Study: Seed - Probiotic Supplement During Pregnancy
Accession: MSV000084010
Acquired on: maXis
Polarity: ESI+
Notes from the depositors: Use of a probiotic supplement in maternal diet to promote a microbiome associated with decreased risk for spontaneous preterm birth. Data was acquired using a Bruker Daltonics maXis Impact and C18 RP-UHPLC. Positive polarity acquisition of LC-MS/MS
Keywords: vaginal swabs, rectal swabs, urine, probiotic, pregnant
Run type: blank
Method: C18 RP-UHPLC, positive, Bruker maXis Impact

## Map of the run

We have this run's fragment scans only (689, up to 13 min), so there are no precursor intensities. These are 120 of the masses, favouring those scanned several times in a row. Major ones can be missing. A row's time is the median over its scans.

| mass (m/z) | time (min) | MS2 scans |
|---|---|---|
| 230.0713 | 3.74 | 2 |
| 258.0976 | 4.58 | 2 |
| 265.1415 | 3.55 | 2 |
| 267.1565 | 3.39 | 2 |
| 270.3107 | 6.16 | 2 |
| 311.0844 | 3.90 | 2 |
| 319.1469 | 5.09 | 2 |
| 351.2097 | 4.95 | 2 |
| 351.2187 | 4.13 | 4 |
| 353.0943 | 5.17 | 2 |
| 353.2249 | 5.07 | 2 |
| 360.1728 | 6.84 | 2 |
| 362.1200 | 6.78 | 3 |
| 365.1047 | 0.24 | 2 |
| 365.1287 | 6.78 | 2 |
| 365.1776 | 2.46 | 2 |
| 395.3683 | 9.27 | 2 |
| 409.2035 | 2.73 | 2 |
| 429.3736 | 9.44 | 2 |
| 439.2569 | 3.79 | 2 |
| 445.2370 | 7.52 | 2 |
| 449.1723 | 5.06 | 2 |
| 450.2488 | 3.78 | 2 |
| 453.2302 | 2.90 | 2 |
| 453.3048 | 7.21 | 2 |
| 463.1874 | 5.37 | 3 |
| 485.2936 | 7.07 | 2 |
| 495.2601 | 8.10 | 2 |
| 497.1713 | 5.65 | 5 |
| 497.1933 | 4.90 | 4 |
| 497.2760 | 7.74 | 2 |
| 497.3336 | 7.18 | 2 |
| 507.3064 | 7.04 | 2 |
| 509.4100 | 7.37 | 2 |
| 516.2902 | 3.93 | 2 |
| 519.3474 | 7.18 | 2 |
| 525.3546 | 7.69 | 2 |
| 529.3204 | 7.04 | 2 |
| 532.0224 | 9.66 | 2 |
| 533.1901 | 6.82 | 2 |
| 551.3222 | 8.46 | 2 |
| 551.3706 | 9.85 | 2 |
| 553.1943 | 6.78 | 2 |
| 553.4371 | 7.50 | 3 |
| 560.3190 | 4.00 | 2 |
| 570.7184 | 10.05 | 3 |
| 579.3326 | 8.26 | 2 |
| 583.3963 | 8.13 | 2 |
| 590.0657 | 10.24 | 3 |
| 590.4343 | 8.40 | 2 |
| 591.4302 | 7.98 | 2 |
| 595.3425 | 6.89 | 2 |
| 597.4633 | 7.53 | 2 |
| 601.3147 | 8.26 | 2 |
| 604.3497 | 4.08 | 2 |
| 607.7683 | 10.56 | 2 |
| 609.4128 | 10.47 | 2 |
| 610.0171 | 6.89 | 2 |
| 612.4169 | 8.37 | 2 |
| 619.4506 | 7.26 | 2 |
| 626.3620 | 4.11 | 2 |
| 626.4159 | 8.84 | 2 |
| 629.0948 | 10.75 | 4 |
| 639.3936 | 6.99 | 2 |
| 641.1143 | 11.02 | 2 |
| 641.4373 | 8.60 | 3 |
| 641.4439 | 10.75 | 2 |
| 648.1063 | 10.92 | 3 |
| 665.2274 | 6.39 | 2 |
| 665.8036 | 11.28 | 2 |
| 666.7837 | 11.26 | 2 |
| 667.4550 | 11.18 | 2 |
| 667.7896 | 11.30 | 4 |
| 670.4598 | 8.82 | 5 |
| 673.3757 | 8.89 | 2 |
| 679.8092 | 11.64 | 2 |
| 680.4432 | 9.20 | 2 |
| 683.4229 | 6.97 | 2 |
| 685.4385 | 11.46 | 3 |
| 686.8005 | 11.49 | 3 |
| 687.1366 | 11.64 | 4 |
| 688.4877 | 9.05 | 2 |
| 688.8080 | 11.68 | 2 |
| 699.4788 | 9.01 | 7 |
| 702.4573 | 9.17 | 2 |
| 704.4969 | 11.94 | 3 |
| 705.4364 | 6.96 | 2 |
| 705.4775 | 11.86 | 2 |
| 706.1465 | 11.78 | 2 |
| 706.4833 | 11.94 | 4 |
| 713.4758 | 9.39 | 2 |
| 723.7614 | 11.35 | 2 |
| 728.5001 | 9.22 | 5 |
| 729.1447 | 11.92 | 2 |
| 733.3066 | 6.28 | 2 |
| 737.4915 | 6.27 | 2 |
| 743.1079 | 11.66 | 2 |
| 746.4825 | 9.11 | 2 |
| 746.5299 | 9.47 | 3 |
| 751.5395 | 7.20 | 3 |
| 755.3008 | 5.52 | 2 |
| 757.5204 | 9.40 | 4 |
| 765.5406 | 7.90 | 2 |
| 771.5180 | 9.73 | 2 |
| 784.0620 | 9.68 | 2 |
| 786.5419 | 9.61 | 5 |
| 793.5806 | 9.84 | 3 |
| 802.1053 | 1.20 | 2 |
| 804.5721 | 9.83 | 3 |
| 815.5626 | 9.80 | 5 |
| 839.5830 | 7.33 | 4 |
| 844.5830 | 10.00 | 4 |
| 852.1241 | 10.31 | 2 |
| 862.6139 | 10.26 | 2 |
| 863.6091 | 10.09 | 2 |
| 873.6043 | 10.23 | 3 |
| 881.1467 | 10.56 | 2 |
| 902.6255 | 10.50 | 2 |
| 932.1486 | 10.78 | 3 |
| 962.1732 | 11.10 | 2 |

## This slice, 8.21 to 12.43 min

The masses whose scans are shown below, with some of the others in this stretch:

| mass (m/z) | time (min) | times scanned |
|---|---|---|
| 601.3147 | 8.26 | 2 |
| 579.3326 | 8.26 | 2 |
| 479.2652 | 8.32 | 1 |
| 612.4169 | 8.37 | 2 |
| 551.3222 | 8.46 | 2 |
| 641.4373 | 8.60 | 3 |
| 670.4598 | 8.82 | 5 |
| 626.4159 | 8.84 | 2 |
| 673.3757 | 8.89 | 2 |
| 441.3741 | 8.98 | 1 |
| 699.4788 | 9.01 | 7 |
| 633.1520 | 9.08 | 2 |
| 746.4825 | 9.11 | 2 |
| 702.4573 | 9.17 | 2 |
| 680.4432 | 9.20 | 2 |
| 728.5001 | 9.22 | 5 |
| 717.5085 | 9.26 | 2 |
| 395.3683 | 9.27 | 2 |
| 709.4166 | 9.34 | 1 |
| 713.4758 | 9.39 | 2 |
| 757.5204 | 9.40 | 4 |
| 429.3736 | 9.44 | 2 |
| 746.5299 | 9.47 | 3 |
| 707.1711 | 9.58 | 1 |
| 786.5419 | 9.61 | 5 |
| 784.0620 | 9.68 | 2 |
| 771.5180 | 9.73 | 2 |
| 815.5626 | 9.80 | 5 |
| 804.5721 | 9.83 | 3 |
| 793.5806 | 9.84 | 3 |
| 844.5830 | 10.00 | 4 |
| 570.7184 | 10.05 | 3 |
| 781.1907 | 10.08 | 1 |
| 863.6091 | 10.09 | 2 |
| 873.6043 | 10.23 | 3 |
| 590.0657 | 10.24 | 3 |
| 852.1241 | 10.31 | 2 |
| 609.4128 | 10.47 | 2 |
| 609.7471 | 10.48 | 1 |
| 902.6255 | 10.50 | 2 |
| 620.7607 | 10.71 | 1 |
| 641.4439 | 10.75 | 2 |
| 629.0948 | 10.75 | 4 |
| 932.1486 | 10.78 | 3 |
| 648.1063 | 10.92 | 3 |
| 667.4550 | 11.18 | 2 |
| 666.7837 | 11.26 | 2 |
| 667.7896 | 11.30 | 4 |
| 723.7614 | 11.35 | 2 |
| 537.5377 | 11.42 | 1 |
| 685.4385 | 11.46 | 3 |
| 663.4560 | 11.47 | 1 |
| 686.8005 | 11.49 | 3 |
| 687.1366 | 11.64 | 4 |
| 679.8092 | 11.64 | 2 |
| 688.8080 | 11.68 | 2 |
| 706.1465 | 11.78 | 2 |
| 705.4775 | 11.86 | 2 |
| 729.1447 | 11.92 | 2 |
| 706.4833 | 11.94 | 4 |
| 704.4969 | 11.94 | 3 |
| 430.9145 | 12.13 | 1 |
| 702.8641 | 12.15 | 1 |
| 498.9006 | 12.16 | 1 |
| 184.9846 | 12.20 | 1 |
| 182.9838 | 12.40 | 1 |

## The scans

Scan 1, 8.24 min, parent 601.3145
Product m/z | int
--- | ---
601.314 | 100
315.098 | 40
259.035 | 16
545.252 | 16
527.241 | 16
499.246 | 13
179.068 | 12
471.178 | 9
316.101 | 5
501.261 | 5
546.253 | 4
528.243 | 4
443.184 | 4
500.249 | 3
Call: Likely formula C28H51O10P ([M+Na]+, ion C28H51NaO10P+). This scan alone may not settle the call. (p = 0.79).
Fragment ions:
- 601.314: C28H51NaO10P+ precursor
- 545.252: C24H43NaO10P+ loss of C4H8
- 527.241: C24H41NaO9P+ loss of C4H10O
- 471.178: C20H33NaO9P+ loss of C8H18O
- 443.184: C19H33NaO8P+ loss of C9H18O2
- 179.068: C8H12NaO3+

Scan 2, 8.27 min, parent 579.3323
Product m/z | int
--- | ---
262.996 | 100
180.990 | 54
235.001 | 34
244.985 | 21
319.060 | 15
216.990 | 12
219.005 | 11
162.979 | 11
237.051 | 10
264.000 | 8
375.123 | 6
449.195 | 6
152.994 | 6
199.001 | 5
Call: Appears at about the same time as scan 1, and the two masses fit one molecule, C28H51O10P, as [M+Na]+ there and [M+H]+ here. The ion is then C28H52O10P+.
Candidates for C28H51O10P [M+H]+, with the chance of each:
- CCCCOC(=O)CC(C(=O)OCCCC)P(=O)(OCCCC)C(CC(=O)OCCCC)C(=O)OCCCC (in silico) (0.13)
- none of these (0.87)
Fragment ions:
- 449.195: C20H34O9P+ loss of C8H18O
- 244.985: C8H6O7P+
- 237.051: C8H14O6P+
- 219.005: C7H8O6P+
- 216.990: C7H6O6P+
- 180.990: C4H6O6P+
- 162.979: C4H4O5P+
- 152.994: C3H6O5P+

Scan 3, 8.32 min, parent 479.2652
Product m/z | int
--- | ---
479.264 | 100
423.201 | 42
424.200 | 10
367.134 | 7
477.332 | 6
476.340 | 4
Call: Best ion formula, uncertain: C24H40NaO8+. This scan alone may not settle the call. (p = 0.72).
Candidates for C24H40O8 [M+Na]+, with the chance of each:
- CC(C)(C)OC(=O)CCOCCOCCOCCOCCOCCOCc1ccccc1 (0.30)
- none of these (0.70)
Fragment ions:
- 479.264: C24H40NaO8+ precursor
- 423.201: C20H32NaO8+ loss of C4H8
- 367.134: C16H24NaO8+ loss of C8H16

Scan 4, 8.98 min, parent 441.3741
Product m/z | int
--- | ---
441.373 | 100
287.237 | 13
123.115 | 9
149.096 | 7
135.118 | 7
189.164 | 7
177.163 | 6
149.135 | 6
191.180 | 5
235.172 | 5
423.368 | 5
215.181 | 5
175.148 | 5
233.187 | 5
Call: [M+H]+ of C30H48O2; a weak lead is 11-oxo-alpha-amyrin, CC1CCC2(C)CCC3(C)C(=CC(=O)C4C5(C)CCC(O)C(C)(C)C5CCC43C)C2C1C or something close to it. This scan alone may not settle the call. (p = 0.70).
Candidates for C30H48O2 [M+H]+, with the chance of each:
- 11-oxo-alpha-amyrin, CC1CCC2(C)CCC3(C)C(=CC(=O)C4C5(C)CCC(O)C(C)(C)C5CCC43C)C2C1C (0.25)
- 11-oxo-beta-amyrin, CC1(C)CCC2(C)CCC3(C)C(=CC(=O)C4C5(C)CCC(O)C(C)(C)C5CCC43C)C2C1 (0.15)
- CC1(C)CCC2(C)CCC3(C)C(C(=O)C=C4C5(C)CCC(O)C(C)(C)C5CCC43C)C2C1 (0.04)
- none of these (0.56)
Fragment ions:
- 441.373: C30H49O2+ precursor
- 287.237: C20H31O+ loss of C10H18O
- 235.172: C15H23O2+
- 215.181: C16H23+
- 191.180: C14H23+
- 189.164: C14H21+
- 177.163: C13H21+
- 175.148: C13H19+
- 149.135: C11H17+
- 149.096: C10H13O+
- 135.118: C10H15+

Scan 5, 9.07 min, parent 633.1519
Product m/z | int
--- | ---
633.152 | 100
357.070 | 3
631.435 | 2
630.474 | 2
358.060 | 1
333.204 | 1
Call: Likely siloxane background ion. This scan alone may not settle the call. (p = 0.93)

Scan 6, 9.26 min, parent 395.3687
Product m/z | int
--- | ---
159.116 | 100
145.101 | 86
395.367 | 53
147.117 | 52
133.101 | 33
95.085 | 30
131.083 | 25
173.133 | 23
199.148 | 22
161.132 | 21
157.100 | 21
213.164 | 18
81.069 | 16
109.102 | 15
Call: Best ion formula, uncertain: C29H47+. (p = 0.88).
Candidates, with the chance of each:
- Ikshusterol, CCC(CCC(C)C1CCC2C3C(O)C=C4CC(O)CCC4(C)C3CCC12C)C(C)C as [M+H-2H2O]+ (0.19)
- Stigmast-4-ene-3,6-diol, CCC(CCC(C)C1CCC2C3CC(O)C4=CC(O)CCC4(C)C3CCC12C)C(C)C as [M+H-2H2O]+ (0.04)
- CCC(CCC(C)C1CCC2C3C=CC4=CC=CCC4(C)C3CCC12C)C(C)C as [M+H]+ (0.04)
- none of these (0.73)
Fragment ions:
- 395.367: C29H47+ precursor
- 213.164: C16H21+ loss of C13H26
- 199.148: C15H19+ loss of C14H28
- 173.133: C13H17+
- 161.132: C12H17+
- 159.116: C12H15+
- 157.100: C12H13+
- 147.117: C11H15+
- 145.101: C11H13+
- 133.101: C10H13+
- 109.102: C8H13+
- 95.085: C7H11+
- 81.069: C6H9+

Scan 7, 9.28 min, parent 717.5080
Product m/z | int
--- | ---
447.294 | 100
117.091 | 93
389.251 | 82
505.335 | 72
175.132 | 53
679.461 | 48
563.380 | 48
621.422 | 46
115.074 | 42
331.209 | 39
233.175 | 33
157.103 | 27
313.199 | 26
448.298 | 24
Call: Tentative formulas, best first: C46H69O6+ 0.22.

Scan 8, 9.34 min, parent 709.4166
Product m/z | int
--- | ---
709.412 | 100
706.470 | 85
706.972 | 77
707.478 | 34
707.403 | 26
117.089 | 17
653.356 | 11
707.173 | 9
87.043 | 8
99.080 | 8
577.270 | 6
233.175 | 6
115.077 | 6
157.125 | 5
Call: Neutral losses: C4H8 to 653.356. Fragments with one fitting formula: 87.043 C4H7O2+.

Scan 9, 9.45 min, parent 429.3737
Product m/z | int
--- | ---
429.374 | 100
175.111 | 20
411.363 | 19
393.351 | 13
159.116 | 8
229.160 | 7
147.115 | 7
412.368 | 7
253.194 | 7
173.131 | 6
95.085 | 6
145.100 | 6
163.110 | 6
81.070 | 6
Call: [M+H]+ of C29H48O2; a weak lead is CCC(CCC(C)C1CCC2C3C(=O)C=C4CC(O)CCC4(C)C3CCC12C)C(C)C or something close to it. (p = 0.50).
Candidates for C29H48O2 [M+H]+, with the chance of each:
- CCC(CCC(C)C1CCC2C3C(=O)C=C4CC(O)CCC4(C)C3CCC12C)C(C)C (0.24)
- 6alpha-hydroxystigmast-4-en-3-one, CCC(CCC(C)C1CCC2C3CC(O)C4=CC(=O)CCC4(C)C3CCC12C)C(C)C (0.10)
- CCC(CCC(C)C1CCC2C3C(C=O)=C4CC(O)CCC4(C)C3CCC12C)C(C)C (0.05)
- none of these (0.61)
Fragment ions:
- 429.374: C29H49O2+ precursor
- 411.363: C29H47O+ loss of H2O
- 393.351: C29H45+ loss of 2 H2O
- 229.160: C16H21O+
- 175.111: C12H15O+
- 173.131: C13H17+
- 159.116: C12H15+
- 145.100: C11H13+
- 95.085: C7H11+
- 81.070: C6H9+

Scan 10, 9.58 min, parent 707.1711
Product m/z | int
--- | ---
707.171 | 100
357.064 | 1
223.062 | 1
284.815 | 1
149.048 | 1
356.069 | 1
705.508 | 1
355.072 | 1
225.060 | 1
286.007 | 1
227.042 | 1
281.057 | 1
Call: Likely siloxane background ion. This scan alone may not settle the call. (p = 0.93)

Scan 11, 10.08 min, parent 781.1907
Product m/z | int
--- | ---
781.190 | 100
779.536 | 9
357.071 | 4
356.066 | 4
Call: Likely siloxane background ion. This scan alone may not settle the call. (p = 0.93)

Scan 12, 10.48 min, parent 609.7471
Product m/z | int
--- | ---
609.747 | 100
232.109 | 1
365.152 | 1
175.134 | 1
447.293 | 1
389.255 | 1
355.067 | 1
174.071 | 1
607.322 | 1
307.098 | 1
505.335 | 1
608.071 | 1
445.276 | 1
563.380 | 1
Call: Likely siloxane background ion. This scan alone may not settle the call. (p = 0.93)

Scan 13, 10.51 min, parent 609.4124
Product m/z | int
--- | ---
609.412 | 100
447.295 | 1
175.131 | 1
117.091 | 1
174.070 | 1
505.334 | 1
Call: Likely siloxane background ion. This scan alone may not settle the call. (p = 0.93)

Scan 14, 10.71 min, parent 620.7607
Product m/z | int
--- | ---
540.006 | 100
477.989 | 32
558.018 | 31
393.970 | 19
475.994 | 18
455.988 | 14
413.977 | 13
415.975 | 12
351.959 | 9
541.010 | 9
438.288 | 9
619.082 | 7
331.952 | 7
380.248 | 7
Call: Likely inorganic or metal-containing ion. This scan alone may not settle the call. (p = 0.76)

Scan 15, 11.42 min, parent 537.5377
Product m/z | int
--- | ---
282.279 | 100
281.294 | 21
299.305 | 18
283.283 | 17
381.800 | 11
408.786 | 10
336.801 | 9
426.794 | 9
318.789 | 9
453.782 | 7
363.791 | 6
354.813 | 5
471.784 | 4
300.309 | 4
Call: [M+H]+ of C34H68N2O2; a weak lead is N-[2-(hexadecanoylamino)ethyl]hexadecanamide, CCCCCCCCCCCCCCCC(=O)NCCNC(=O)CCCCCCCCCCCCCCC or something close to it. (p = 0.66).
Fragment ions:
- 299.305: C18H39N2O+
- 282.279: C18H36NO+
- 281.294: C18H37N2+

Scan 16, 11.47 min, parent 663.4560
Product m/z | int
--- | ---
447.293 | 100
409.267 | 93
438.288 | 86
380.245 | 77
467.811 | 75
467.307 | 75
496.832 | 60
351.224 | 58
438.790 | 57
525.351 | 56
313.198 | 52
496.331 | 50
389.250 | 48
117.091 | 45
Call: Best ion formula, uncertain: C42H64O4P+. This scan alone may not settle the call.

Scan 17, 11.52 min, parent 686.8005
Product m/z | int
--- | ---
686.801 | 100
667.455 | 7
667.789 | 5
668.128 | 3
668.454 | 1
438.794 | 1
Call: Likely inorganic or metal-containing ion. This scan alone may not settle the call. (p = 0.76)

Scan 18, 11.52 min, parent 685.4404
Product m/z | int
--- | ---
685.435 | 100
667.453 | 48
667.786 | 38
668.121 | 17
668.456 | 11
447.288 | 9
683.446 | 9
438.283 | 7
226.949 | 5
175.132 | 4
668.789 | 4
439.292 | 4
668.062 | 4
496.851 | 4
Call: Best ion formula, uncertain: C42H63NaO4P+. Another ion of the same compound would help confirm this. Much of the strong signal is not assigned to this ion.

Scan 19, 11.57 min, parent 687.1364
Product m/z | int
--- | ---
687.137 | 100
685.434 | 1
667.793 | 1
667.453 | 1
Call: Likely inorganic or metal-containing ion. This scan alone may not settle the call. (p = 0.74)

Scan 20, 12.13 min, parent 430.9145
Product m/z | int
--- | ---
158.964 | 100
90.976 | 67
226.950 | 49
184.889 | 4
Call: Likely salt cluster ion. (p = 0.80)

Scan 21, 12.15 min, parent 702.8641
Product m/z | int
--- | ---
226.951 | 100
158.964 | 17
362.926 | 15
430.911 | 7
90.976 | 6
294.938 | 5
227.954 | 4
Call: Likely salt cluster ion. (p = 0.82)

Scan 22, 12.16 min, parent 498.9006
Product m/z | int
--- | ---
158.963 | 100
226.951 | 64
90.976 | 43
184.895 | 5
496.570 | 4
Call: Likely salt cluster ion. (p = 0.96)

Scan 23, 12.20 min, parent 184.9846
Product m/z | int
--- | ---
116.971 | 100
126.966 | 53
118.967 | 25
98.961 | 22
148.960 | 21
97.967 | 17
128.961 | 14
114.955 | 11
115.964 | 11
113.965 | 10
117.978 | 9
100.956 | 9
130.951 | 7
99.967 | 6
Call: Likely inorganic or metal-containing ion. (p = 0.80)

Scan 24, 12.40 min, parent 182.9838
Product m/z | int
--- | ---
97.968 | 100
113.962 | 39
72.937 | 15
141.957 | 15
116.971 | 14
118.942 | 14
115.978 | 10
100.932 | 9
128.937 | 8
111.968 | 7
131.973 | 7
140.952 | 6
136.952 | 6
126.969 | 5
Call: Likely inorganic or metal-containing ion. (p = 0.80)

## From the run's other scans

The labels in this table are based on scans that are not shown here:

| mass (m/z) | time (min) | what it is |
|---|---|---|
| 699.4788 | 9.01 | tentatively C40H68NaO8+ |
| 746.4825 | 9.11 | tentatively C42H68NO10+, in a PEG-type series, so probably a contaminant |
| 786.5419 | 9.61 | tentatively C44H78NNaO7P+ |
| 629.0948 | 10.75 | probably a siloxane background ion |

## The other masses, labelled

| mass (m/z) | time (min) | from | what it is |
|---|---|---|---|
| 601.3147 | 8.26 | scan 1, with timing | probably [M+Na]+ of the molecule that gives 579.3326 (C28H51O10P) |
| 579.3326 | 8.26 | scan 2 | probably C28H51O10P [M+H]+ |
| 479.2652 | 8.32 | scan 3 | tentatively C24H40NaO8+ |
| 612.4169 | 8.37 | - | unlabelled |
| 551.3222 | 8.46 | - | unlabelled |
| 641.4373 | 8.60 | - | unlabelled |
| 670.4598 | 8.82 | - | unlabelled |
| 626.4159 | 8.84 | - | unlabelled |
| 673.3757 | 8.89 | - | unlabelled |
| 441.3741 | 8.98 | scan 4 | tentatively 11-oxo-alpha-amyrin or an isomer, C30H48O2 [M+H]+ |
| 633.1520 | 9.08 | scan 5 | probably a siloxane background ion |
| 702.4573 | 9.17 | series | likely an ethoxylated polymer, one of a series with steps of C2H4O |
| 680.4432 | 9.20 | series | likely an ethoxylated polymer, one of a series with steps of C2H4O |
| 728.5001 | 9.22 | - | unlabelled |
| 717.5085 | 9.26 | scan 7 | unlabelled |
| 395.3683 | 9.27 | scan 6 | tentatively C29H47+ |
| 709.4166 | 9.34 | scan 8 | unlabelled |
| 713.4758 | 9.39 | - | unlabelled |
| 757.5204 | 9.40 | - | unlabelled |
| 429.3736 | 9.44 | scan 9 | tentatively CCC(CCC(C)C1CCC2C3C(=O)C=C4CC(O)CCC4(C)C3CCC12C)C(C)C or an isomer, C29H48O2 [M+H]+ |
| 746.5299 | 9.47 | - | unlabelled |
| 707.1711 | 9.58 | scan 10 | probably a siloxane background ion |
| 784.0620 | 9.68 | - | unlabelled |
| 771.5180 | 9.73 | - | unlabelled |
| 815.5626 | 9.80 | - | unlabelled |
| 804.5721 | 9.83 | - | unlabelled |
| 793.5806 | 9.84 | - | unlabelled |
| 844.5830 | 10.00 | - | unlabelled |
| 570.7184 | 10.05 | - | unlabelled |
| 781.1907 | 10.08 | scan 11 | probably a siloxane background ion |
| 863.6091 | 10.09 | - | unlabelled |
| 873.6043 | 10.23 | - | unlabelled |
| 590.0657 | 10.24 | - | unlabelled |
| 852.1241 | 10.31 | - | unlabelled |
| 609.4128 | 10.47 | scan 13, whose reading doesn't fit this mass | unlabelled |
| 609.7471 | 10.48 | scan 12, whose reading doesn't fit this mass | unlabelled |
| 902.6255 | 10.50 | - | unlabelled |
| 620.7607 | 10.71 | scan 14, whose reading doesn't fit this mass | unlabelled |
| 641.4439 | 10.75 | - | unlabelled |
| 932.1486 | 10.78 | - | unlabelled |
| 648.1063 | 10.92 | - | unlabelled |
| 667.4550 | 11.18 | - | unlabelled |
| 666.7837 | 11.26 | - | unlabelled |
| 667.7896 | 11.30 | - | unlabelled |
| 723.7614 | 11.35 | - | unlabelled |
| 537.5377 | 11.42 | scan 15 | tentatively N-[2-(hexadecanoylamino)ethyl]hexadecanamide or an isomer, C34H68N2O2 [M+H]+, usually a lab contaminant |
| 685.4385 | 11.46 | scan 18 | tentatively C42H63NaO4P+ (the spectrum may be mixed) |
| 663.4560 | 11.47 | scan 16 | tentatively C42H64O4P+ |
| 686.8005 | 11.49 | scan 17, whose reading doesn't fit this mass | unlabelled |
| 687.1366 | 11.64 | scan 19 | probably an inorganic or metal-containing ion |
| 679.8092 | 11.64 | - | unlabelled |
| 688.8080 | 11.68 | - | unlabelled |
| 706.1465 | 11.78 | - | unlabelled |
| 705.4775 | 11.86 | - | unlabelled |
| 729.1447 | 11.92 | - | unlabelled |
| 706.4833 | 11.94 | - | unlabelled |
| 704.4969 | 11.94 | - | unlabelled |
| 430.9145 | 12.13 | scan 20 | probably a salt cluster ion |
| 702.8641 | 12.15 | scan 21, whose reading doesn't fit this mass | unlabelled |
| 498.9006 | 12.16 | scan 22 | probably a salt cluster ion |
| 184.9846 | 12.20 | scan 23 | probably an inorganic or metal-containing ion |
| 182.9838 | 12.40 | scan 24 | probably an inorganic or metal-containing ion |

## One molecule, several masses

- At 8.26 min, 2 masses probably come from one molecule, C28H51O10P: 579.3326 [M+H]+ and 601.3147 [M+Na]+.